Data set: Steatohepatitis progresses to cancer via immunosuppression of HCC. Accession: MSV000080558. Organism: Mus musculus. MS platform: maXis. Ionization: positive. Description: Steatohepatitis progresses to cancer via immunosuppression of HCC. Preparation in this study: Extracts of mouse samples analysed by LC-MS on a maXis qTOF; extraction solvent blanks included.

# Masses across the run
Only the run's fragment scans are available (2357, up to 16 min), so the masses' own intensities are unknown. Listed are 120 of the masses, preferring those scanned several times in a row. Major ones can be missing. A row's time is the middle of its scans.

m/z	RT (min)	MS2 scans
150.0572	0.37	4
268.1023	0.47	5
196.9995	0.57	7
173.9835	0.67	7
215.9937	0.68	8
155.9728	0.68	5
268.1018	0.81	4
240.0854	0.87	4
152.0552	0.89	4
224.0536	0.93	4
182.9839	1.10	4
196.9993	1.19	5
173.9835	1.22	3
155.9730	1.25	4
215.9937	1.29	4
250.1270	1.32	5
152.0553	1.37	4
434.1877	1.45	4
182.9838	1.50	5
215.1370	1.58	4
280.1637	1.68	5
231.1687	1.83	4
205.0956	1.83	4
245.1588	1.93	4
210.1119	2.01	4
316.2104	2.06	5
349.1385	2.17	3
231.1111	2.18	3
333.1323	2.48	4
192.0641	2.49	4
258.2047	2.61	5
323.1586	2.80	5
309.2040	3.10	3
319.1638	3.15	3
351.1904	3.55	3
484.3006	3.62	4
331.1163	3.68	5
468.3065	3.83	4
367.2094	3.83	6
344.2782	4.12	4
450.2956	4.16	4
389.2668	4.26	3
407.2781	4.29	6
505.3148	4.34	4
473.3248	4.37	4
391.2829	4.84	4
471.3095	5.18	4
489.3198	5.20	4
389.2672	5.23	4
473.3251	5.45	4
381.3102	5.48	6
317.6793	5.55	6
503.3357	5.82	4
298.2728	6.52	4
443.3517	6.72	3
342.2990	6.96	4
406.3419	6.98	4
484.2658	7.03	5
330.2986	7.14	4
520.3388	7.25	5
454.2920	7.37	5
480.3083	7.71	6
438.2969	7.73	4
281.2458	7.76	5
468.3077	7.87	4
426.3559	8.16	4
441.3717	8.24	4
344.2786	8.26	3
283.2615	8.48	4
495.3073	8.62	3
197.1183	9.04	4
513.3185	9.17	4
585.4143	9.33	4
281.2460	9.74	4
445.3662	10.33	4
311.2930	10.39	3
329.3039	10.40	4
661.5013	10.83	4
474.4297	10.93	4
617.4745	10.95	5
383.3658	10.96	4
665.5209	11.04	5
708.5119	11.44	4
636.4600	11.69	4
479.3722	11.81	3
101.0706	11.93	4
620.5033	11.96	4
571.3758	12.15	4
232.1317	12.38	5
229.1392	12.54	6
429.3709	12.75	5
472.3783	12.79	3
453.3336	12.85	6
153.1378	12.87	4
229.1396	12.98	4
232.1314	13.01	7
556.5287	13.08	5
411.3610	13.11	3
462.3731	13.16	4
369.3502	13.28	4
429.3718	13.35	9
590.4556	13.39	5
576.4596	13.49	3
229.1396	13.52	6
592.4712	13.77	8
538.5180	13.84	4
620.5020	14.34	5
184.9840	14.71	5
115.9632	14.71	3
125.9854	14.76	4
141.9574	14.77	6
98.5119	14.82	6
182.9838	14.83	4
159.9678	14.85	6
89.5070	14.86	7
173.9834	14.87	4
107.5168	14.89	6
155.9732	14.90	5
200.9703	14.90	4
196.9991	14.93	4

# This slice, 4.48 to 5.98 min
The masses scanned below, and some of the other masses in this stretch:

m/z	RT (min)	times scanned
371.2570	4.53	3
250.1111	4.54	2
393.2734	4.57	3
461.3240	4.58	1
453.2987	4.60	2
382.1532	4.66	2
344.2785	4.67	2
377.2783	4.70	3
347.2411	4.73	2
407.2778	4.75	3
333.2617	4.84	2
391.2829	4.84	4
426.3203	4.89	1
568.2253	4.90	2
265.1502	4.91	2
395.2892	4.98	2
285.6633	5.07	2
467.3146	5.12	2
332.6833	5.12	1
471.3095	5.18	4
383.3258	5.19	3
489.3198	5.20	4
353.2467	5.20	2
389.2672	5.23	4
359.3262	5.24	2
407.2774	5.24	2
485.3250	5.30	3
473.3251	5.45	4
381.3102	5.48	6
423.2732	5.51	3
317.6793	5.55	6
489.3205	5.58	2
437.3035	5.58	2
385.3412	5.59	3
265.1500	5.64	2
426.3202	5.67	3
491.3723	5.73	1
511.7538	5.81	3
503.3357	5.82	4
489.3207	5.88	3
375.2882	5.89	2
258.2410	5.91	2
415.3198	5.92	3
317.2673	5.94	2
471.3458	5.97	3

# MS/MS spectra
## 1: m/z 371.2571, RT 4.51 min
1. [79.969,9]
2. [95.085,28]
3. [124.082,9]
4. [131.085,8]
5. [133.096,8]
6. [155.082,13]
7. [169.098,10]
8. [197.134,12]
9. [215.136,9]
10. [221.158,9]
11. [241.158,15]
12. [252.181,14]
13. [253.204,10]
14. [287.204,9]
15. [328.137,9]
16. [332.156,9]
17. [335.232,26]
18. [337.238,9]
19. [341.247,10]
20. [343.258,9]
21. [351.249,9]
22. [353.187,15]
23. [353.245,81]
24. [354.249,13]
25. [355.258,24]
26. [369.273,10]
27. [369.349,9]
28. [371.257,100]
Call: Ion formula C24H35O3+; adduct and structure open.

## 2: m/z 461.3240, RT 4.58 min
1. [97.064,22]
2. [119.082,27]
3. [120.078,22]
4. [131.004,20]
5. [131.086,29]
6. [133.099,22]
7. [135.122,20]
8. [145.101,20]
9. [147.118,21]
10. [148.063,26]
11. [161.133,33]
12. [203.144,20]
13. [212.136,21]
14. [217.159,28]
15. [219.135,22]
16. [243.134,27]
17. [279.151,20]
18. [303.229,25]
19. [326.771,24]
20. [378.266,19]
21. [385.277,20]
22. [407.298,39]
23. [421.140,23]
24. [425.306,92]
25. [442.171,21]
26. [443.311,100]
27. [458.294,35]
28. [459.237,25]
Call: Ion formula C28H45O5+; adduct and structure open.

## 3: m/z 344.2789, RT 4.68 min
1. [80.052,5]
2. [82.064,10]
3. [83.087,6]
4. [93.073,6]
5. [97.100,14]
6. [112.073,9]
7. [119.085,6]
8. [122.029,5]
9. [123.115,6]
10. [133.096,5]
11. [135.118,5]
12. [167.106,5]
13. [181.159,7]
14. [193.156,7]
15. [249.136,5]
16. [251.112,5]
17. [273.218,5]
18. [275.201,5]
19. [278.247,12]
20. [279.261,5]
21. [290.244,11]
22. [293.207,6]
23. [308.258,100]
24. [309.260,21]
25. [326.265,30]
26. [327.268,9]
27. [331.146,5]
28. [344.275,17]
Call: Ion formula C19H38NO4+; adduct and structure open.
Fragment ions: 82.064: C5H8N+; 97.100: C7H13+; 119.085: C9H11+; 167.106: C10H15O2+; 278.247: C18H32NO+; 308.258: C19H34NO2+ (loss of 2 H2O); 326.265: C19H36NO3+ (loss of H2O); 344.275: precursor

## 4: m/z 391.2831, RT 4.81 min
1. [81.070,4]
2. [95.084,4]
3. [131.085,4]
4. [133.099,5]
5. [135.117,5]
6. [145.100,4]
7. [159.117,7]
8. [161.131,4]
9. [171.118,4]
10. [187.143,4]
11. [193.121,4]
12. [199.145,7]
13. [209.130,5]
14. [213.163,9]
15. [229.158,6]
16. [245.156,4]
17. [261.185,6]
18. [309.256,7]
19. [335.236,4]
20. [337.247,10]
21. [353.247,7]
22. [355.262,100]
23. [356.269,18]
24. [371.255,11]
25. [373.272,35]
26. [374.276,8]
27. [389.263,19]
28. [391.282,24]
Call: Ion formula C24H39O4+; adduct and structure open.
Fragment ions: 131.085: C10H11+; 135.117: C10H15+; 145.100: C11H13+; 159.117: C12H15+; 193.121: C12H17O2+; 213.163: C16H21+; 229.158: C16H21O+; 309.256: C23H33+; 355.262: C24H35O2+ (loss of 2 H2O); 356.269: C24H36O2+•; 373.272: C24H37O3+ (loss of H2O); 391.282: precursor

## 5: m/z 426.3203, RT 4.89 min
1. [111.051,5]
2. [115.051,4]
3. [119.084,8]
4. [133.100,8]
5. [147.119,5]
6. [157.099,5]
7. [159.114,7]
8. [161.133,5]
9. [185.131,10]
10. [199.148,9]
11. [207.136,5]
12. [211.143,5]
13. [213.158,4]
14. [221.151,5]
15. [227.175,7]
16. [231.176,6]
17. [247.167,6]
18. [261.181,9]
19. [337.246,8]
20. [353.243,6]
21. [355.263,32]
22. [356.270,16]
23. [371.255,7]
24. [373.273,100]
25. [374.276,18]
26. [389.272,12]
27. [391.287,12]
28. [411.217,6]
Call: [M+NH4]+ of C24H40O5; probably cholic acid, CC(CCC(=O)O)C1CCC2C3C(O)CC4CC(O)CCC4(C)C3CC(O)C12C or a near isomer. This scan alone may not settle the call.
Fragment ions: 119.084: C9H11+; 133.100: C10H13+; 157.099: C12H13+; 185.131: C14H17+; 199.148: C15H19+; 207.136: C13H19O2+; 221.151: C14H21O2+; 355.263: C24H35O2+; 356.270: C24H36O2+•; 373.273: C24H37O3+ (loss of 2 H2O + NH3)
Chance of each structure for C24H40O5 [M+NH4]+: cholic acid, CC(CCC(=O)O)C1CCC2C3C(O)CC4CC(O)CCC4(C)C3CC(O)C12C: 0.13; Muricholic acid, CC(CCC(=O)O)C1CCC2C3C(O)C(O)C4CC(O)CCC4(C)C3CCC12C: 0.05; 1,3,12-Trihydroxycholan-24-oic acid, CC(CCC(=O)O)C1CCC2C3CCC4CC(O)CC(O)C4(C)C3CC(O)C12C: 0.04; other: 0.78

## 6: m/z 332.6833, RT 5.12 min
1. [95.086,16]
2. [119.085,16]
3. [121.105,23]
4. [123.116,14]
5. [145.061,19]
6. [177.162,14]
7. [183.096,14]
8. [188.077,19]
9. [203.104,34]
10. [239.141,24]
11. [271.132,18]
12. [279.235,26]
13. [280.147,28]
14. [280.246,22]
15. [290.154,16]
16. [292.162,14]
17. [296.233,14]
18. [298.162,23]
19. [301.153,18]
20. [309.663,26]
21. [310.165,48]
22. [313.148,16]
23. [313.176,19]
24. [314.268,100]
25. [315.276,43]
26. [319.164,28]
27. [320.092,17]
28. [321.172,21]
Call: By mass alone: 123.116 C9H15+, 119.085 C9H11+.

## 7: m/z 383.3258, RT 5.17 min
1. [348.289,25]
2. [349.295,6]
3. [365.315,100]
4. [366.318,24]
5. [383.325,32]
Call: C22H43N2O3+; most likely C22H42N2O3 as [M+H]+. No structure assigned.
Fragment ions: 348.289: C22H38NO2+ (loss of H2O + NH3); 365.315: C22H41N2O2+ (loss of H2O); 383.325: precursor

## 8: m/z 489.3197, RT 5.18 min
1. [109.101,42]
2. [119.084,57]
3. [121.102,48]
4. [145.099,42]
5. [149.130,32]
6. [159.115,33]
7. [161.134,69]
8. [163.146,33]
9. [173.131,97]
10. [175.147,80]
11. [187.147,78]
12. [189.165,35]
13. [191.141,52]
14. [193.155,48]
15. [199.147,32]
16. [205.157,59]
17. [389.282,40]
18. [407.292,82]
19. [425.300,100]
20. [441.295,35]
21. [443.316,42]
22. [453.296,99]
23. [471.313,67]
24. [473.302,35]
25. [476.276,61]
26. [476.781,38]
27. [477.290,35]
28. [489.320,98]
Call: Ion formula C29H45O6+; adduct and structure open.
Fragment ions: 109.101: C8H13+; 145.099: C11H13+; 159.115: C12H15+; 163.146: C12H19+; 173.131: C13H17+; 175.147: C13H19+; 187.147: C14H19+; 191.141: C13H19O+; 199.147: C15H19+; 205.157: C14H21O+; 389.282: C28H37O+; 407.292: C28H39O2+; 425.300: C28H41O3+ (loss of CH2O2 + H2O); 441.295: C28H41O4+ (loss of CH4O2); 453.296: C29H41O4+ (loss of 2 H2O); 489.320: precursor
Chance of each structure for C29H44O6 [M+H]+: CC1(C)CCC2(C(=O)O)CCC3=C(CCC4C3(C)CCC3C4(C)CC(O)C(O)C3(C)C(=O)O)C2C1: 0.13; other: 0.87

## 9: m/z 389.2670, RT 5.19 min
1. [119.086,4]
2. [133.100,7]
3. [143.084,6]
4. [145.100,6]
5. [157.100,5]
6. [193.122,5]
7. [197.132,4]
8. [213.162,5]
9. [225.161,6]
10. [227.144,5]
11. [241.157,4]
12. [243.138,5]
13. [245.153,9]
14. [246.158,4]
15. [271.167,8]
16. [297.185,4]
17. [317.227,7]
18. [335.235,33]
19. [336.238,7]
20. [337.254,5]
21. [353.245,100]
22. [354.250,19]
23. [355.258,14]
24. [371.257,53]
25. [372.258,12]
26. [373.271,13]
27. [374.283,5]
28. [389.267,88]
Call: Ion formula C24H37O4+; adduct and structure open.
Fragment ions: 119.086: C9H11+; 133.100: C10H13+; 143.084: C11H11+; 145.100: C11H13+; 157.100: C12H13+; 193.122: C12H17O2+; 197.132: C15H17+; 213.162: C16H21+; 225.161: C17H21+; 241.157: C17H21O+; 245.153: C16H21O2+; 271.167: C18H23O2+; 335.235: C24H31O+ (loss of 3 H2O); 353.245: C24H33O2+ (loss of 2 H2O); 371.257: C24H35O3+ (loss of H2O); 389.267: precursor

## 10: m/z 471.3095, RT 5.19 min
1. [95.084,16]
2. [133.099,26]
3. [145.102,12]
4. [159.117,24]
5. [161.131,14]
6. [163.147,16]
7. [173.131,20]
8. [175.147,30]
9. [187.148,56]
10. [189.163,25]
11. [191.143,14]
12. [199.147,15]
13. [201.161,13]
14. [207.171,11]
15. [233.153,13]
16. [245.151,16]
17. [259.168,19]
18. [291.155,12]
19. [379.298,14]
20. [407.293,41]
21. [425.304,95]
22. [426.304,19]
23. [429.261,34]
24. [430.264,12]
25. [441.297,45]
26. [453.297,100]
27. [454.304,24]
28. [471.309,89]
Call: Ion formula C29H43O5+; adduct and structure open.
Fragment ions: 95.084: C7H11+; 161.131: C12H17+; 163.147: C12H19+; 173.131: C13H17+; 175.147: C13H19+; 187.148: C14H19+; 189.163: C14H21+; 199.147: C15H19+; 201.161: C15H21+; 233.153: C15H21O2+; 245.151: C16H21O2+; 259.168: C17H23O2+; 379.298: C27H39O+ (loss of C2H4O4); 407.293: C28H39O2+ (loss of CH2O2 + H2O); 425.304: C28H41O3+ (loss of CH2O2); 429.261: C26H37O5+ (loss of C3H6); 441.297: C28H41O4+ (loss of CH2O); 453.297: C29H41O4+ (loss of H2O); 454.304: C29H42O4+•; 471.309: precursor

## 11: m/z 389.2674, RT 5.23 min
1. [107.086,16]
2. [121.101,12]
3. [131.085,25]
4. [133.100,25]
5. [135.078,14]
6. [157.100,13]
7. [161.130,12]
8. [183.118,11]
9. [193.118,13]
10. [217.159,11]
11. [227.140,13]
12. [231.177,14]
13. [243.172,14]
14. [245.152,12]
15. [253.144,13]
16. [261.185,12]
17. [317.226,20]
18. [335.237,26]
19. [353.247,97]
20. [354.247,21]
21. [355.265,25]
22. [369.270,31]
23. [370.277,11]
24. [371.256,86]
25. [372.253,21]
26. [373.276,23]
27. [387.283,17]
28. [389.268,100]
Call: Ion formula C24H37O4+; adduct and structure open. Class: Steroids and steroid derivatives.
Fragment ions: 121.101: C9H13+; 131.085: C10H11+; 133.100: C10H13+; 157.100: C12H13+; 243.172: C17H23O+; 245.152: C16H21O2+; 317.226: C24H29+; 335.237: C24H31O+ (loss of 3 H2O); 353.247: C24H33O2+ (loss of 2 H2O); 371.256: C24H35O3+ (loss of H2O); 389.268: precursor
Chance of each structure for C24H36O4 [M+H]+: 3,12-Diketocholanic acid, CC(CCC(=O)O)C1CCC2C3CCC4CC(=O)CCC4(C)C3CC(=O)C12C: 0.21; 3beta-Hydroxy-11-oxo-5beta-chol-8-en-24-oic Acid, CC(CCC(=O)O)C1CCC2C3=C(C(=O)CC21C)C1(C)CCC(O)CC1CC3: 0.08; other: 0.71

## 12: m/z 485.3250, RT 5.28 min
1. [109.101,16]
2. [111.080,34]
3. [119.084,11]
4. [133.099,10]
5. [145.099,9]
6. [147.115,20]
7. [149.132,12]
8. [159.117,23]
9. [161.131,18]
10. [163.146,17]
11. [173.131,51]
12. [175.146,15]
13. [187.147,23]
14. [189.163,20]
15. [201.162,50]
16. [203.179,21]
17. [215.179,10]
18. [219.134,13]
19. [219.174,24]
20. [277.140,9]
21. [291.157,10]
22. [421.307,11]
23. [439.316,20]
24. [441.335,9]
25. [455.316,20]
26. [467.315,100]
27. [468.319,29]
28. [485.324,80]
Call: Ion formula C30H45O5+; adduct and structure open.
Fragment ions: 109.101: C8H13+; 111.080: C7H11O+; 149.132: C11H17+; 159.117: C12H15+; 161.131: C12H17+; 163.146: C12H19+; 173.131: C13H17+; 175.146: C13H19+; 187.147: C14H19+; 189.163: C14H21+; 201.162: C15H21+; 203.179: C15H23+; 215.179: C16H23+; 219.174: C15H23O+; 277.140: C16H21O4+; 291.157: C17H23O4+; 421.307: C29H41O2+ (loss of CH2O2 + H2O); 439.316: C29H43O3+ (loss of CH2O2); 441.335: C29H45O3+ (loss of CO2); 467.315: C30H43O4+ (loss of H2O); 485.324: precursor

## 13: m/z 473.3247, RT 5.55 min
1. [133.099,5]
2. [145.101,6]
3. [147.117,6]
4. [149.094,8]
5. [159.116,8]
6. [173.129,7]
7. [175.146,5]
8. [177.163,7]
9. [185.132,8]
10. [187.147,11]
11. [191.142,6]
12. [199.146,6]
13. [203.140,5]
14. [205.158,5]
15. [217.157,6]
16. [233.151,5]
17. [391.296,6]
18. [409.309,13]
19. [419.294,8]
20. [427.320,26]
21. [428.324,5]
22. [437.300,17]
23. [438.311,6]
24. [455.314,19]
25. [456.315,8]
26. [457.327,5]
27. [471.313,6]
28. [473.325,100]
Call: Ion formula C29H45O5+; adduct and structure open.
Fragment ions: 145.101: C11H13+; 149.094: C10H13O+; 159.116: C12H15+; 175.146: C13H19+; 177.163: C13H21+; 185.132: C14H17+; 187.147: C14H19+; 191.142: C13H19O+; 199.146: C15H19+; 205.158: C14H21O+; 217.157: C15H21O+; 233.151: C15H21O2+; 391.296: C28H39O+; 409.309: C28H41O2+ (loss of CH2O2 + H2O); 419.294: C29H39O2+ (loss of 3 H2O); 427.320: C28H43O3+ (loss of CH2O2); 437.300: C29H41O3+ (loss of 2 H2O); 438.311: C29H42O3+•; 455.314: C29H43O4+ (loss of H2O); 473.325: precursor

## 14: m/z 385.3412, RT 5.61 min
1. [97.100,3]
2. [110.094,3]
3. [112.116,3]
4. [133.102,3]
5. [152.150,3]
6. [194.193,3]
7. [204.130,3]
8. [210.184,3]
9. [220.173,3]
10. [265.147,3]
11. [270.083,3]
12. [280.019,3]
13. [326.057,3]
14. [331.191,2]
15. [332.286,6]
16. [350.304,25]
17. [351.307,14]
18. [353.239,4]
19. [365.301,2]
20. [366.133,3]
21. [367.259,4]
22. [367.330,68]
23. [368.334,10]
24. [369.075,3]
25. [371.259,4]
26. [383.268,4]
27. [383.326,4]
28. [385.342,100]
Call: Ion formula C22H45N2O3+; adduct and structure open.
Fragment ions: 350.304: C22H40NO2+ (loss of H2O + NH3); 367.330: C22H43N2O2+ (loss of H2O); 385.342: precursor

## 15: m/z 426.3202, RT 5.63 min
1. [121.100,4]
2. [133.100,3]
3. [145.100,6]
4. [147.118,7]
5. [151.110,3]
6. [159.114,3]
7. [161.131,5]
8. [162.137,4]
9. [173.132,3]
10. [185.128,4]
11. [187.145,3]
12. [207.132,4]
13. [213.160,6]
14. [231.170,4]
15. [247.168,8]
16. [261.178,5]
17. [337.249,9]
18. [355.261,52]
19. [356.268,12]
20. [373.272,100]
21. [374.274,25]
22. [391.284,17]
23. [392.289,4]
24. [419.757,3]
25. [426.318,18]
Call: cholic acid, CC(CCC(=O)O)C1CCC2C3C(O)CC4CC(O)CCC4(C)C3CC(O)C12C or a close isomer (C24H40O5, [M+NH4]+). Class: Steroids and steroid derivatives.
Fragment ions: 121.100: C9H13+; 145.100: C11H13+; 161.131: C12H17+; 337.249: C24H33O+; 355.261: C24H35O2+; 373.272: C24H37O3+ (loss of 2 H2O + NH3); 426.318: precursor
Chance of each structure for C24H40O5 [M+NH4]+: cholic acid, CC(CCC(=O)O)C1CCC2C3C(O)CC4CC(O)CCC4(C)C3CC(O)C12C: 0.36; Muricholic acid, CC(CCC(=O)O)C1CCC2C3C(O)C(O)C4CC(O)CCC4(C)C3CCC12C: 0.16; 1,3,12-Trihydroxycholan-24-oic acid, CC(CCC(=O)O)C1CCC2C3CCC4CC(O)CC(O)C4(C)C3CC(O)C12C: 0.05; avicholic acid, CC(CCC(=O)O)C1C(O)CC2C3C(O)CC4CC(O)CCC4(C)C3CCC21C: 0.04; 6a,12a-Dihydroxylithocholic acid, CC(CCC(=O)O)C1CCC2C3CC(O)C4CC(O)CCC4(C)C3CC(O)C12C: 0.04; other: 0.35

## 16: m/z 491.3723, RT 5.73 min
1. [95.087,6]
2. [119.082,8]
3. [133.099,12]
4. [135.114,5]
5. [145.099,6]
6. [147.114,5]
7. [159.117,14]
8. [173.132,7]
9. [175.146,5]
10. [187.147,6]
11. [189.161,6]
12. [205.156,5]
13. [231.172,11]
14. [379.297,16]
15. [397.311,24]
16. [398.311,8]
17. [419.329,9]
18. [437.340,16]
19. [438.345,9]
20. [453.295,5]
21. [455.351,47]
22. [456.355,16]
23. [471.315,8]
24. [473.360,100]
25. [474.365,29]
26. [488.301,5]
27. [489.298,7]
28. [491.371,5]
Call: Ion formula C30H51O5+; adduct and structure open.
Fragment ions: 145.099: C11H13+; 173.132: C13H17+; 175.146: C13H19+; 187.147: C14H19+; 231.172: C16H23O+; 379.297: C27H39O+; 419.329: C30H43O+; 437.340: C30H45O2+ (loss of 3 H2O); 455.351: C30H47O3+ (loss of 2 H2O); 473.360: C30H49O4+ (loss of H2O); 491.371: precursor

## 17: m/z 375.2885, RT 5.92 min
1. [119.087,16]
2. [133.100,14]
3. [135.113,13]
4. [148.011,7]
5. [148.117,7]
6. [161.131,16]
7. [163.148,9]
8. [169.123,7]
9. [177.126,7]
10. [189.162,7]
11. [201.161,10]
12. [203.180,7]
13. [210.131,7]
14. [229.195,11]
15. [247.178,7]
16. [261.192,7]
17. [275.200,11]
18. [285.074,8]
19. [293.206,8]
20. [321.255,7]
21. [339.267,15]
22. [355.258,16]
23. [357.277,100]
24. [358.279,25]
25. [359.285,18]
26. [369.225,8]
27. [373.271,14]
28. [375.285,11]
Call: Ion formula C24H39O3+; adduct and structure open.
Fragment ions: 133.100: C10H13+; 161.131: C12H17+; 163.148: C12H19+; 177.126: C12H17O+; 189.162: C14H21+; 201.161: C15H21+; 229.195: C17H25+; 275.200: C18H27O2+; 321.255: C24H33+ (loss of 3 H2O); 339.267: C24H35O+ (loss of 2 H2O); 357.277: C24H37O2+ (loss of H2O); 375.285: precursor

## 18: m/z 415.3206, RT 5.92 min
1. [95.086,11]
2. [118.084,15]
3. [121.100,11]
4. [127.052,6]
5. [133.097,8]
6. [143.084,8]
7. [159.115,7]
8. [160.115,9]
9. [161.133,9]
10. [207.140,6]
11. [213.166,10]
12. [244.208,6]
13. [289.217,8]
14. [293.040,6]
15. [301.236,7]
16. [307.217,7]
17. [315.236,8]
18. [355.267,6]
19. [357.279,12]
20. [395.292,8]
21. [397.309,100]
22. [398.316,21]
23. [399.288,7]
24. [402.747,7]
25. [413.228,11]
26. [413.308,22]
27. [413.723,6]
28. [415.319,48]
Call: Ion formula C27H43O3+; adduct and structure open.
Fragment ions: 95.086: C7H11+; 121.100: C9H13+; 143.084: C11H11+; 159.115: C12H15+; 397.309: C27H41O2+ (loss of H2O); 398.316: C27H42O2+•; 399.288: C26H39O3+ (loss of CH4); 415.319: precursor

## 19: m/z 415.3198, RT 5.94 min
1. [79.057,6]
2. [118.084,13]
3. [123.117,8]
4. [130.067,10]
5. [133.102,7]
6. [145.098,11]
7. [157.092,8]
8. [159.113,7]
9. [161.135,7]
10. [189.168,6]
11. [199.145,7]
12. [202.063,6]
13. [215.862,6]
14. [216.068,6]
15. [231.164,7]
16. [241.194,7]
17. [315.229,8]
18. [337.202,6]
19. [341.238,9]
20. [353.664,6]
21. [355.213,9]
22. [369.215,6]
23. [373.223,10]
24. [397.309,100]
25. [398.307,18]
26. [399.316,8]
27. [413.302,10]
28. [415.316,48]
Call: Ion formula C27H43O3+; adduct and structure open. Class: Steroids and steroid derivatives.
Fragment ions: 123.117: C9H15+; 241.194: C18H25+; 315.229: C21H31O2+; 397.309: C27H41O2+ (loss of H2O); 415.316: precursor

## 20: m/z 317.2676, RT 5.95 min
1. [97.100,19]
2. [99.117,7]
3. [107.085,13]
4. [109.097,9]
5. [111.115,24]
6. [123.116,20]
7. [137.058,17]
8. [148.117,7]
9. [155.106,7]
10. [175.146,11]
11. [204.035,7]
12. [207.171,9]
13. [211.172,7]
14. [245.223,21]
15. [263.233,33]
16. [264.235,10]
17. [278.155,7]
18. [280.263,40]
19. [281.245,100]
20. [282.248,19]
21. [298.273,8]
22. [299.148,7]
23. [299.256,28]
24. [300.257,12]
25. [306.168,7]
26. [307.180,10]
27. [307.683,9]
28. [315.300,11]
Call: Ion formula C18H37O4+; adduct and structure open.
Fragment ions: 97.100: C7H13+; 107.085: C8H11+; 111.115: C8H15+; 123.116: C9H15+; 155.106: C9H15O2+; 281.245: C18H33O2+ (loss of 2 H2O); 299.256: C18H35O3+ (loss of H2O)
Chance of each structure for C18H36O4 [M+H]+: 9,10-Dihydroxystearic acid, CCCCCCCCC(O)C(O)CCCCCCCC(=O)O: 0.26; 10,18-dihydroxyoctadecanoic acid, O=C(O)CCCCCCCCC(O)CCCCCCCCO: 0.10; 9,12-dihydroxy stearic acid, CCCCCCC(O)CCC(O)CCCCCCCC(=O)O: 0.06; 4,14-dihydroxy-octadecanoic acid, CCCCC(O)CCCCCCCCCC(O)CCC(=O)O: 0.05; 10,11-dihydroxy stearic acid, CCCCCCCC(O)C(O)CCCCCCCCC(=O)O: 0.04; other: 0.49

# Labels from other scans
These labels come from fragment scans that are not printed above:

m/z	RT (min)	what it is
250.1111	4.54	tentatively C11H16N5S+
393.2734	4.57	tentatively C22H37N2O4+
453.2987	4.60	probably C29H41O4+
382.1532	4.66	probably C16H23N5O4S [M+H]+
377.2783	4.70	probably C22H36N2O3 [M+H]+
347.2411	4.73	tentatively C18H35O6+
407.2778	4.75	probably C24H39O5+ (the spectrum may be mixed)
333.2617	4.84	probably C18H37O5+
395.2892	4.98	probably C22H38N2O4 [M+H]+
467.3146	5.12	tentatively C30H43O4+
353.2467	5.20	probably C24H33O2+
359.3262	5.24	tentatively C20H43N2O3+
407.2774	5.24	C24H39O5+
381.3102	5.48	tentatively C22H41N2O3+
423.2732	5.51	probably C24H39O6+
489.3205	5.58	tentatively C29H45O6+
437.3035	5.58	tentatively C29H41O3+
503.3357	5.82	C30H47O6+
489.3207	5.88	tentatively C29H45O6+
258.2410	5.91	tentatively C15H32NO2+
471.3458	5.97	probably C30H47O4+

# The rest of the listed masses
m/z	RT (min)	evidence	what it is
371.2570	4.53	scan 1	probably C24H35O3+
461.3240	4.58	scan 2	probably C28H45O5+
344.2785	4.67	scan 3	C19H38NO4+
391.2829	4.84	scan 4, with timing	probably [M+H-H2O]+ of the molecule that gives 426.3203 (likely cholic acid or an isomer)
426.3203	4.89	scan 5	likely cholic acid or an isomer, C24H40O5 [M+NH4]+
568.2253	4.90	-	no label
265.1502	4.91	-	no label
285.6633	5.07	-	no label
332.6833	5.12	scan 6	no label
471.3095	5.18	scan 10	C29H43O5+
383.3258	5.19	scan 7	probably C22H42N2O3 [M+H]+
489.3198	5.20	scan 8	C29H45O6+
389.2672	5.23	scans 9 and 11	C24H37O4+
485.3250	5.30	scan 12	C30H45O5+
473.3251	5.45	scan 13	C29H45O5+
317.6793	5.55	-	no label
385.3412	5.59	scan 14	C22H45N2O3+
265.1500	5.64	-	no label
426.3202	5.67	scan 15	cholic acid or an isomer, C24H40O5 [M+NH4]+
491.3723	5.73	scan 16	C30H51O5+
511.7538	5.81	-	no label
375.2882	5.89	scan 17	C24H39O3+
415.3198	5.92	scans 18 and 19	C27H43O3+
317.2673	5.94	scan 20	C18H37O4+

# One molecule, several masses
- At 4.89 min, 2 masses probably come from one molecule, likely cholic acid or an isomer (C24H40O5): 426.3203 [M+NH4]+ and 391.2829 [M+H-H2O]+.